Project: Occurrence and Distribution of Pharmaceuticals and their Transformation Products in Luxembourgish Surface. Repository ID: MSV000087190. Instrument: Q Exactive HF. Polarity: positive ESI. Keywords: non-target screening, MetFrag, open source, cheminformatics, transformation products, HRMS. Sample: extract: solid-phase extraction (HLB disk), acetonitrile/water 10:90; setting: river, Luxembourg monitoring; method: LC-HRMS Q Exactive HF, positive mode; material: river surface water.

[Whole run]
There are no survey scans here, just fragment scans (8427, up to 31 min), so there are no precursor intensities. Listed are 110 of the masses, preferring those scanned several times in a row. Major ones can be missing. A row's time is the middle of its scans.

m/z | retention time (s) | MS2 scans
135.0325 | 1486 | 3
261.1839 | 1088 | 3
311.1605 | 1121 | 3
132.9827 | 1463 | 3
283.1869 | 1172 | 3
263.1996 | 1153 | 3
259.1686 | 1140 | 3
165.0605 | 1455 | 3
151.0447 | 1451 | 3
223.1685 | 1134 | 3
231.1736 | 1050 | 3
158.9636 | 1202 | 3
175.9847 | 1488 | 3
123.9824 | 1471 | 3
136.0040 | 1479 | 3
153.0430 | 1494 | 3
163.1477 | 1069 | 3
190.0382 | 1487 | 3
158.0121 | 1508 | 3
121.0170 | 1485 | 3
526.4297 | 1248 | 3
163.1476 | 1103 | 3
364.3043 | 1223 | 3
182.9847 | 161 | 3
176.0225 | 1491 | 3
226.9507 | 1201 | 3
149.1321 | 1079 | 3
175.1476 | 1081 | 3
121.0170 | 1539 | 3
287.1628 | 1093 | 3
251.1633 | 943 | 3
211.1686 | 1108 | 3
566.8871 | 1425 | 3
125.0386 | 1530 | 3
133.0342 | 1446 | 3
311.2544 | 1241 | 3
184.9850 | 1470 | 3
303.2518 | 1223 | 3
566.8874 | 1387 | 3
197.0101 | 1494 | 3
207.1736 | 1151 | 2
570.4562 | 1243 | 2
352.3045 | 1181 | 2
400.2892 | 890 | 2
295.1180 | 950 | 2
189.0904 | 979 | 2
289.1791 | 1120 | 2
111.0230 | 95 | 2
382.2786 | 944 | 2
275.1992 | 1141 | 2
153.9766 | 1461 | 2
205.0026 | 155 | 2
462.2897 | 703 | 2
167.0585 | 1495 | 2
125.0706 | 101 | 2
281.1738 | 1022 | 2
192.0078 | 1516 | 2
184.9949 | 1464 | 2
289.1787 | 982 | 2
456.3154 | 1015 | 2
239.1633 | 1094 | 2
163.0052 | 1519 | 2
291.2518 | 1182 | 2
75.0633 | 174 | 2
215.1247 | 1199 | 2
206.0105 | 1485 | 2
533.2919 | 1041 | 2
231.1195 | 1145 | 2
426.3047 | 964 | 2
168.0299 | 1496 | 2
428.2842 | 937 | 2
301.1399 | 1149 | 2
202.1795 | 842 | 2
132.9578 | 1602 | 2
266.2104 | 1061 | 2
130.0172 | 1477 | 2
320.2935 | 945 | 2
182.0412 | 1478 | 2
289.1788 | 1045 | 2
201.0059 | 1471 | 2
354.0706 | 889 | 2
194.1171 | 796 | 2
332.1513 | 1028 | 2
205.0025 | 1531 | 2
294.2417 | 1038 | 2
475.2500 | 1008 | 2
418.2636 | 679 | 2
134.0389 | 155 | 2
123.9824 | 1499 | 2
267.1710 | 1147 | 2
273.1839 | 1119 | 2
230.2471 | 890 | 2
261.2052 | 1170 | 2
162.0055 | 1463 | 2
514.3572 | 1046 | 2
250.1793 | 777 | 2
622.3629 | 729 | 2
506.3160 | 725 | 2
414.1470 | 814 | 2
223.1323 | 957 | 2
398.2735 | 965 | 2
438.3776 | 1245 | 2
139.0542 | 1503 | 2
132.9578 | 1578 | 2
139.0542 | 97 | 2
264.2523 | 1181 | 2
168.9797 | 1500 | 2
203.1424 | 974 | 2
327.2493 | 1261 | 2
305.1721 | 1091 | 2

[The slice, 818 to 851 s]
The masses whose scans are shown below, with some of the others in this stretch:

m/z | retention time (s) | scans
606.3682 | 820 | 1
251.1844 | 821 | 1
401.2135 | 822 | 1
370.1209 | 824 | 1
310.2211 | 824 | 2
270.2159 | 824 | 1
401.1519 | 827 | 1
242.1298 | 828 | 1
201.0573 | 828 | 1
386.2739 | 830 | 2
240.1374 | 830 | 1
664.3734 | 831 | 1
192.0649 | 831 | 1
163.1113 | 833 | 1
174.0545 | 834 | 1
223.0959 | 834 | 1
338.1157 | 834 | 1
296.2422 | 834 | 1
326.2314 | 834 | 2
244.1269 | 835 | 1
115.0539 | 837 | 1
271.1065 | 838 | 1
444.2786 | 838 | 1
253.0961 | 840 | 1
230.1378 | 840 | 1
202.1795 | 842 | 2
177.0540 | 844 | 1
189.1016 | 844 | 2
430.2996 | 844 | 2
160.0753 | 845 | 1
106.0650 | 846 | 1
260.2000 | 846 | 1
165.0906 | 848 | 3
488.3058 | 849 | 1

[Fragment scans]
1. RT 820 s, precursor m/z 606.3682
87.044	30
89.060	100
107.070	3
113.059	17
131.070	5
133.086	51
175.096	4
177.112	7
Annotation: Ion C26H56NO14+, likely [M+NH4]+ of C26H52O14; structure open. (p = 0.98).
Candidates for C26H52O14 [M+NH4]+, with the chance of each:
  COC(=O)CCOCCOCCOCCOCCOCCOCCOCCOCCOCCOCCOCCO: 27%
  OCCOCCOCCOCCOCCOCCOC=COCCOCCOCCOCCOCCOCCO (in silico): 4%
  CC(=O)OCCOCCOCCOCCOCCOCCOCCOCCOCCOCCOCCOCCO (in silico): 3%
  none of these: 66%
Fragment ions:
  87.044: C4H7O2+
  89.060: C4H9O2+
  113.059: C6H9O2+
  131.070: C6H11O3+
  133.086: C6H13O3+
  177.112: C8H17O4+

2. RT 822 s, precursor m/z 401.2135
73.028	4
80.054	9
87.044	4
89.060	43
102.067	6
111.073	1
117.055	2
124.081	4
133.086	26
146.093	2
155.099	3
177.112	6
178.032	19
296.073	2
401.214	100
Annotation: Ion formula probably C18H34NaO8+. Another ion of the same compound would help confirm this. (p = 0.53).
Fragment ions:
  73.028: C3H5O2+
  87.044: C4H7O2+
  89.060: C4H9O2+
  117.055: C5H9O3+
  133.086: C6H13O3+
  177.112: C8H17O4+
  401.214: precursor

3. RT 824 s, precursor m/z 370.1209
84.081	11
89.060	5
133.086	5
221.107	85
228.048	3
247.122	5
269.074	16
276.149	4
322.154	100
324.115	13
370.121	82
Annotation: Ion C19H20N3O3S+, likely [M+H]+ of C19H19N3O3S; structure open. (p = 0.96).
Candidates for C19H19N3O3S [M+H]+, with the chance of each:
  O=C(O)CN1CCN(C2=Nc3ccccc3S(=O)c3ccccc32)CC1 (in silico): 22%
  none of these: 78%
Fragment ions:
  84.081: C5H10N+
  221.107: C15H13N2+
  247.122: C17H15N2+
  269.074: C15H13N2OS+
  276.149: C18H18N3+ (CH2O3S lost)
  322.154: C19H20N3O2+ (OS lost)
  324.115: C18H18N3OS+ (CH2O2 lost)
  370.121: precursor

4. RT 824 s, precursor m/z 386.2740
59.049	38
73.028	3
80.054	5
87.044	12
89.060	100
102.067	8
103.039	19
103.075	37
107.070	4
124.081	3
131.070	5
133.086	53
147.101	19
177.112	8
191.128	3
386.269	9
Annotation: Ion C17H40NO8+, likely [M+NH4]+ of C17H36O8; structure open. (p = 0.97).
Fragment ions:
  59.049: C3H7O+
  87.044: C4H7O2+
  89.060: C4H9O2+
  103.039: C4H7O3+
  103.075: C5H11O2+
  107.070: C4H11O3+
  131.070: C6H11O3+
  133.086: C6H13O3+
  147.101: C7H15O3+
  177.112: C8H17O4+

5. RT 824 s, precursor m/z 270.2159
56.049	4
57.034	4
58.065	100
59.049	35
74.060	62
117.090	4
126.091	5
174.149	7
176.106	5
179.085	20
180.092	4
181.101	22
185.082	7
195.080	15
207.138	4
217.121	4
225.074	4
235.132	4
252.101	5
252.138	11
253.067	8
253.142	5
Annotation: Low-mass fragments fit 74.060 C3H8NO+, 59.049 C3H7O+, 58.065 C3H8N+. Formula: undetermined. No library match.

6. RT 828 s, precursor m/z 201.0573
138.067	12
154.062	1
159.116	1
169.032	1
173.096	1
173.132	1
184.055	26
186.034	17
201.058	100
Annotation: Ion C9H13O3S+, likely [M+H]+ of C9H12O3S; structure open. (p = 0.98).
Fragment ions:
  138.067: C8H10O2+•
  169.032: C8H9O2S+ (CH4O lost)
  184.055: C9H12O2S+•
  186.034: C8H10O3S+•
  201.058: precursor

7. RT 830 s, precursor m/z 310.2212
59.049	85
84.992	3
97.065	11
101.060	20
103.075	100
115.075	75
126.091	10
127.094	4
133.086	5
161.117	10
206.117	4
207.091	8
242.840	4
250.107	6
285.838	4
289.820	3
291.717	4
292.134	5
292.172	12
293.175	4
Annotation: Ion C14H32NO6+, likely [M+NH4]+ of C14H28O6; structure open. (p = 0.93). Class: Organooxygen compounds.
Fragment ions:
  59.049: C3H7O+
  97.065: C6H9O+
  101.060: C5H9O2+
  103.075: C5H11O2+
  115.075: C6H11O2+
  133.086: C6H13O3+
  161.117: C8H17O3+

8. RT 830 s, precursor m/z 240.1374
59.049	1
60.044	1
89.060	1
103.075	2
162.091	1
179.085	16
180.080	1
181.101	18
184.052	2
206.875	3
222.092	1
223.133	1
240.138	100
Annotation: Ion formula probably C16H18NO+. (p = 0.81).
Fragment ions:
  59.049: C3H7O+
  60.044: C2H6NO+
  179.085: C14H11+ (C2H7NO lost)
  180.080: C13H10N+ (C3H8O lost)
  181.101: C14H13+ (C2H5NO lost)
  240.138: precursor

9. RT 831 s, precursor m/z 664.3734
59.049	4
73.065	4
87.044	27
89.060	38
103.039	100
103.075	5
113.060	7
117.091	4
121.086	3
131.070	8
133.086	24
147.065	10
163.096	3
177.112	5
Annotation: Ion C28H58NO16+, likely [M+NH4]+ of C28H54O16; structure open. (p = 0.97). Class: Carboxylic acids and derivatives.
Candidates for C28H54O16 [M+NH4]+, with the chance of each:
  COC(=O)CCOCCOCCOCCOCCOCCOCCOCCOCCOCCOCCOCCOCC(=O)O: 23%
  CC(=O)OCCOCCOCCOCCOCCOCCOCCOCCOCCOCCOCCOCCOCC(=O)O: 11%
  COC(=O)COCCOCCOCCOCCOCCOCCOCCOCCOCCOCCOCCOCC(=O)OC: 9%
  COC(=O)CCOCCOCCOCCOCCOCCOCCOCCOCCOCCOCCOCCOC(=O)OC (in silico): 3%
  none of these: 54%
Fragment ions:
  73.065: C4H9O+
  87.044: C4H7O2+
  89.060: C4H9O2+
  103.039: C4H7O3+
  103.075: C5H11O2+
  113.060: C6H9O2+
  117.091: C6H13O2+
  131.070: C6H11O3+
  133.086: C6H13O3+
  147.065: C6H11O4+
  177.112: C8H17O4+

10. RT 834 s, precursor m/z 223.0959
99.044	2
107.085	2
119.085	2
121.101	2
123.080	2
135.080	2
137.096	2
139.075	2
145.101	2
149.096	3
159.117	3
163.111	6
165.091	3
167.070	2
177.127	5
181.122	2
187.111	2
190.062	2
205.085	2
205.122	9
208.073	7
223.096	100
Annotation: Ion C12H15O4+, likely [M+H]+ of C12H14O4; structure open. (p = 0.97).
Candidates for C12H14O4 [M+H]+, with the chance of each:
  8-hydroxy-6,7-dimethoxy-3,4-dihydro-2H-naphthalen-1-one, COc1cc2c(c(O)c1OC)C(=O)CCC2: 8%
  8-hydroxy-5,7-dimethoxy-3,4-dihydro-2H-naphthalen-1-one, COc1cc(OC)c2c(c1O)C(=O)CCC2: 3%
  none of these: 89%
Fragment ions:
  99.044: C5H7O2+
  107.085: C8H11+
  119.085: C9H11+
  121.101: C9H13+
  123.080: C8H11O+
  135.080: C9H11O+ (C3H4O3 lost)
  137.096: C9H13O+ (C3H2O3 lost)
  139.075: C8H11O2+ (C4H4O2 lost)
  145.101: C11H13+ (CH2O4 lost)
  149.096: C10H13O+ (C2H2O3 lost)
  165.091: C10H13O2+ (C2H2O2 lost)
  167.070: C9H11O3+ (C3H4O lost)
  190.062: C11H10O3+•
  205.085: C12H13O3+ (H2O lost)
  208.073: C11H12O4+•
  223.096: precursor

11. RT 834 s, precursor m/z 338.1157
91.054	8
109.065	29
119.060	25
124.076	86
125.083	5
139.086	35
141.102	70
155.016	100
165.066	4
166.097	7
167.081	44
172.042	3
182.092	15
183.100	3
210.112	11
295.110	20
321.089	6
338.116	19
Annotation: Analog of Gliclazide (Cc1ccc(S(=O)(=O)NC(=O)NN2CC3CCCC3C2)cc1); mass difference +13.9793, +O -H2. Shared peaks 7, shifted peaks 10. So [M+H]+ of C15H19N3O4S. Probably CH2 oxidized to a carbonyl; the site is not known. The scaffold is a hypothesis.
Fragment ions:
  91.054: C7H7+
  109.065: C7H9O+
  119.060: C7H7N2+
  124.076: C7H10NO+
  139.086: C7H11N2O+
  141.102: C7H13N2O+
  155.016: C7H7O2S+
  165.066: C8H9N2O2+
  166.097: C8H12N3O+
  167.081: C8H11N2O2+
  172.042: C7H10NO2S+
  182.092: C8H12N3O2+
  338.116: precursor

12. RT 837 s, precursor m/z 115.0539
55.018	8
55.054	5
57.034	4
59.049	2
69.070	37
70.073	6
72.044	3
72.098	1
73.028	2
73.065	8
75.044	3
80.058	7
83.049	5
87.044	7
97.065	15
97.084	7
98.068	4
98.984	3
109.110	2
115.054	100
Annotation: Formula: undetermined. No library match.

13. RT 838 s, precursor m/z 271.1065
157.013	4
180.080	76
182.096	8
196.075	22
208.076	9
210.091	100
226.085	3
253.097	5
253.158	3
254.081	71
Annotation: Tentative: 10,11-Dihydro-10,11-dihydroxycarbamazepine (C15H14N2O3, [M+H]+), NC(=O)N1c2ccccc2C(O)C(O)c2ccccc21, or a close isomer. Belongs to Organoheterocyclic compounds > Benzazepines.
Fragment ions:
  180.080: C13H10N+ (C2H5NO3 lost)
  182.096: C13H12N+ (C2H3NO3 lost)
  208.076: C14H10NO+ (CH5NO2 lost)
  210.091: C14H12NO+ (CH3NO2 lost)
  253.097: C15H13N2O2+ (H2O lost)
  254.081: C15H12NO3+ (NH3 lost)

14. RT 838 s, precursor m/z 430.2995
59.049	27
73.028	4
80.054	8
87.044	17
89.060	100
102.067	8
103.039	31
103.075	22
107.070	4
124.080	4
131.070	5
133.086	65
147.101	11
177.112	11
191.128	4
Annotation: Ion C19H44NO9+, likely [M+NH4]+ of C19H40O9; structure open. (p = 0.97). Class: Organooxygen compounds.
Fragment ions:
  59.049: C3H7O+
  73.028: C3H5O2+
  87.044: C4H7O2+
  89.060: C4H9O2+
  103.039: C4H7O3+
  103.075: C5H11O2+
  107.070: C4H11O3+
  131.070: C6H11O3+
  133.086: C6H13O3+
  147.101: C7H15O3+
  177.112: C8H17O4+

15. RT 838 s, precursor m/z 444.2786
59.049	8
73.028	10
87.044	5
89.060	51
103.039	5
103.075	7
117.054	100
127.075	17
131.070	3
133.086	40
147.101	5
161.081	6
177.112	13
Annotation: Ion C19H42NO10+, likely [M+NH4]+ of C19H38O10; structure open. (p = 0.92). Class: Carboxylic acids and derivatives.
Fragment ions:
  59.049: C3H7O+
  73.028: C3H5O2+
  87.044: C4H7O2+
  89.060: C4H9O2+
  103.039: C4H7O3+
  103.075: C5H11O2+
  117.054: C5H9O3+
  127.075: C7H11O2+
  133.086: C6H13O3+
  147.101: C7H15O3+
  161.081: C7H13O4+
  177.112: C8H17O4+

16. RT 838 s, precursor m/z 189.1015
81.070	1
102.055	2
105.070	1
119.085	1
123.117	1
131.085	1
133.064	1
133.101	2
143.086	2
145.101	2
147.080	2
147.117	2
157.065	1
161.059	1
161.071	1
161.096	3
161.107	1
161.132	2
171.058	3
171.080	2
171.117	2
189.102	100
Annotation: Ion formula probably C11H13N2O+.

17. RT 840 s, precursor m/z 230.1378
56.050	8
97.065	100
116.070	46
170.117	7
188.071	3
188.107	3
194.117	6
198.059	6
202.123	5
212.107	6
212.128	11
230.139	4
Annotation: Ion C11H20NO4+, likely [M+H]+ of C11H19NO4; structure open. (p = 0.82).
Fragment ions:
  56.050: C3H6N+
  97.065: C6H9O+
  116.070: C5H10NO2+
  170.117: C9H16NO2+ (C2H4O2 lost)
  194.117: C11H16NO2+ (2 H2O lost)
  212.128: C11H18NO3+ (H2O lost)
  230.139: precursor

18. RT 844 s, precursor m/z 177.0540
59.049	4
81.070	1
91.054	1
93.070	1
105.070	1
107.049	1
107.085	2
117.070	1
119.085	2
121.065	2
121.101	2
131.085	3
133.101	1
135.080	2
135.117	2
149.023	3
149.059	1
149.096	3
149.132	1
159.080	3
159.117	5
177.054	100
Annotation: Ion formula probably C10H9O3+. This spectrum alone may not be enough to confirm it.

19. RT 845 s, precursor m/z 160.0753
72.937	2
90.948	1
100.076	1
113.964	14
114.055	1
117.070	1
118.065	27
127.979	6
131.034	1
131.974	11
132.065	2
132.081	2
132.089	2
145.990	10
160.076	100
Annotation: Ion C10H10NO+, likely [M+H]+ of C10H9NO; structure open.

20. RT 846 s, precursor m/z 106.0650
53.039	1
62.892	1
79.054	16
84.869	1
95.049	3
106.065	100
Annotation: The ion is C7H8N+. (p = 0.99).
Fragment ions:
  53.039: C4H5+ (C3H3N lost)
  79.054: C6H7+ (HCN lost)
  106.065: precursor

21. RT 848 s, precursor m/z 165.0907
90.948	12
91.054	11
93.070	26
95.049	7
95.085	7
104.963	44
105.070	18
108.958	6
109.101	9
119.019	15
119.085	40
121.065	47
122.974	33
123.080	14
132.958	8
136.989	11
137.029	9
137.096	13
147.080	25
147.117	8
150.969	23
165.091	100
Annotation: The ion is C10H13O2+. (p = 0.99).
Fragment ions:
  91.054: C7H7+ (C3H6O2 lost)
  93.070: C7H9+ (C3H4O2 lost)
  95.049: C6H7O+ (C4H6O lost)
  95.085: C7H11+ (C3H2O2 lost)
  105.070: C8H9+ (C2H4O2 lost)
  109.101: C8H13+ (C2O2 lost)
  119.085: C9H11+ (CH2O2 lost)
  121.065: C8H9O+ (C2H4O lost)
  123.080: C8H11O+ (C2H2O lost)
  137.096: C9H13O+ (CO lost)
  147.080: C10H11O+ (H2O lost)
  165.091: precursor

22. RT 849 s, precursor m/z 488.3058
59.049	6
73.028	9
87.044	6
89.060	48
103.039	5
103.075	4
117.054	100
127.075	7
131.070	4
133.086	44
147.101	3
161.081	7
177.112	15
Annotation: Ion C21H46NO11+, likely [M+NH4]+ of C21H42O11; structure open. (p = 0.98). Class: Carboxylic acids and derivatives.
Candidates for C21H42O11 [M+NH4]+, with the chance of each:
  CCOCCOCCOCCOCCOCCOCCOCCOCCOCC(=O)OC: 40%
  CCOC(=O)CCOCCOCCOCCOCCOCCOCCOCCOCCO: 25%
  none of these: 35%
Fragment ions:
  59.049: C3H7O+
  73.028: C3H5O2+
  87.044: C4H7O2+
  89.060: C4H9O2+
  103.039: C4H7O3+
  117.054: C5H9O3+
  127.075: C7H11O2+
  131.070: C6H11O3+
  133.086: C6H13O3+
  161.081: C7H13O4+
  177.112: C8H17O4+

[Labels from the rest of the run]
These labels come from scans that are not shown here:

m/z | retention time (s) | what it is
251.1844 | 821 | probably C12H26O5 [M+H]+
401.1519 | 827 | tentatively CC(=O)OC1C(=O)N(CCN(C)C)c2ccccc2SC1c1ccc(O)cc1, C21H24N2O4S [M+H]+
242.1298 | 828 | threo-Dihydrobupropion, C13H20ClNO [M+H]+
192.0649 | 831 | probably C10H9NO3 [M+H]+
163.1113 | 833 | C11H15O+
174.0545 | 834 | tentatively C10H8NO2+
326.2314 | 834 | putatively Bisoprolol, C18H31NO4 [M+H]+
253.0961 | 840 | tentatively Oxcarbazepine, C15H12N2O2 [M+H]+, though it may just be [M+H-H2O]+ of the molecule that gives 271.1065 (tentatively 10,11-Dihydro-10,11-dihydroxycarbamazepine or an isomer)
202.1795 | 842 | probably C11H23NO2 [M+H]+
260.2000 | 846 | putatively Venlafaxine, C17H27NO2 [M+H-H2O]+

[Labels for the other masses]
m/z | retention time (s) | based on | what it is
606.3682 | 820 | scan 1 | probably C26H52O14 [M+NH4]+, in a PEG-type series, so probably a contaminant
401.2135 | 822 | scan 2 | tentatively C18H34NaO8+
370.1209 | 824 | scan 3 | probably C19H19N3O3S [M+H]+
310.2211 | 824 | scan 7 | probably C14H28O6 [M+NH4]+
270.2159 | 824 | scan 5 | unlabelled
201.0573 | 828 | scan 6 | probably C9H12O3S [M+H]+
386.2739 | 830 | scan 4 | probably C17H36O8 [M+NH4]+
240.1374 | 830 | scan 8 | tentatively C16H18NO+
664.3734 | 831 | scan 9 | probably C28H54O16 [M+NH4]+
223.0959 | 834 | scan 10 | probably C12H14O4 [M+H]+
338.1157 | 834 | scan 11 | probably C15H19N3O4S [M+H]+
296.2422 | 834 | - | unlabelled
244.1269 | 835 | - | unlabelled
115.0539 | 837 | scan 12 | unlabelled
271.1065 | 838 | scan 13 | tentatively 10,11-Dihydro-10,11-dihydroxycarbamazepine or an isomer, C15H14N2O3 [M+H]+
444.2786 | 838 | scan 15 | probably C19H38O10 [M+NH4]+
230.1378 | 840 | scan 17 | probably C11H19NO4 [M+H]+
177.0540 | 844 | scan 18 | tentatively C10H9O3+
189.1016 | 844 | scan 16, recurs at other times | tentatively C11H13N2O+ (perhaps background, or a peak's tail)
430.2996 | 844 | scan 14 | probably C19H40O9 [M+NH4]+
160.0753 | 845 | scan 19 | probably C10H9NO [M+H]+
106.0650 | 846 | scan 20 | C7H8N+
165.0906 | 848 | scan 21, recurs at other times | C10H13O2+ (perhaps background, or a peak's tail)
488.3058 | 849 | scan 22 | probably C21H42O11 [M+NH4]+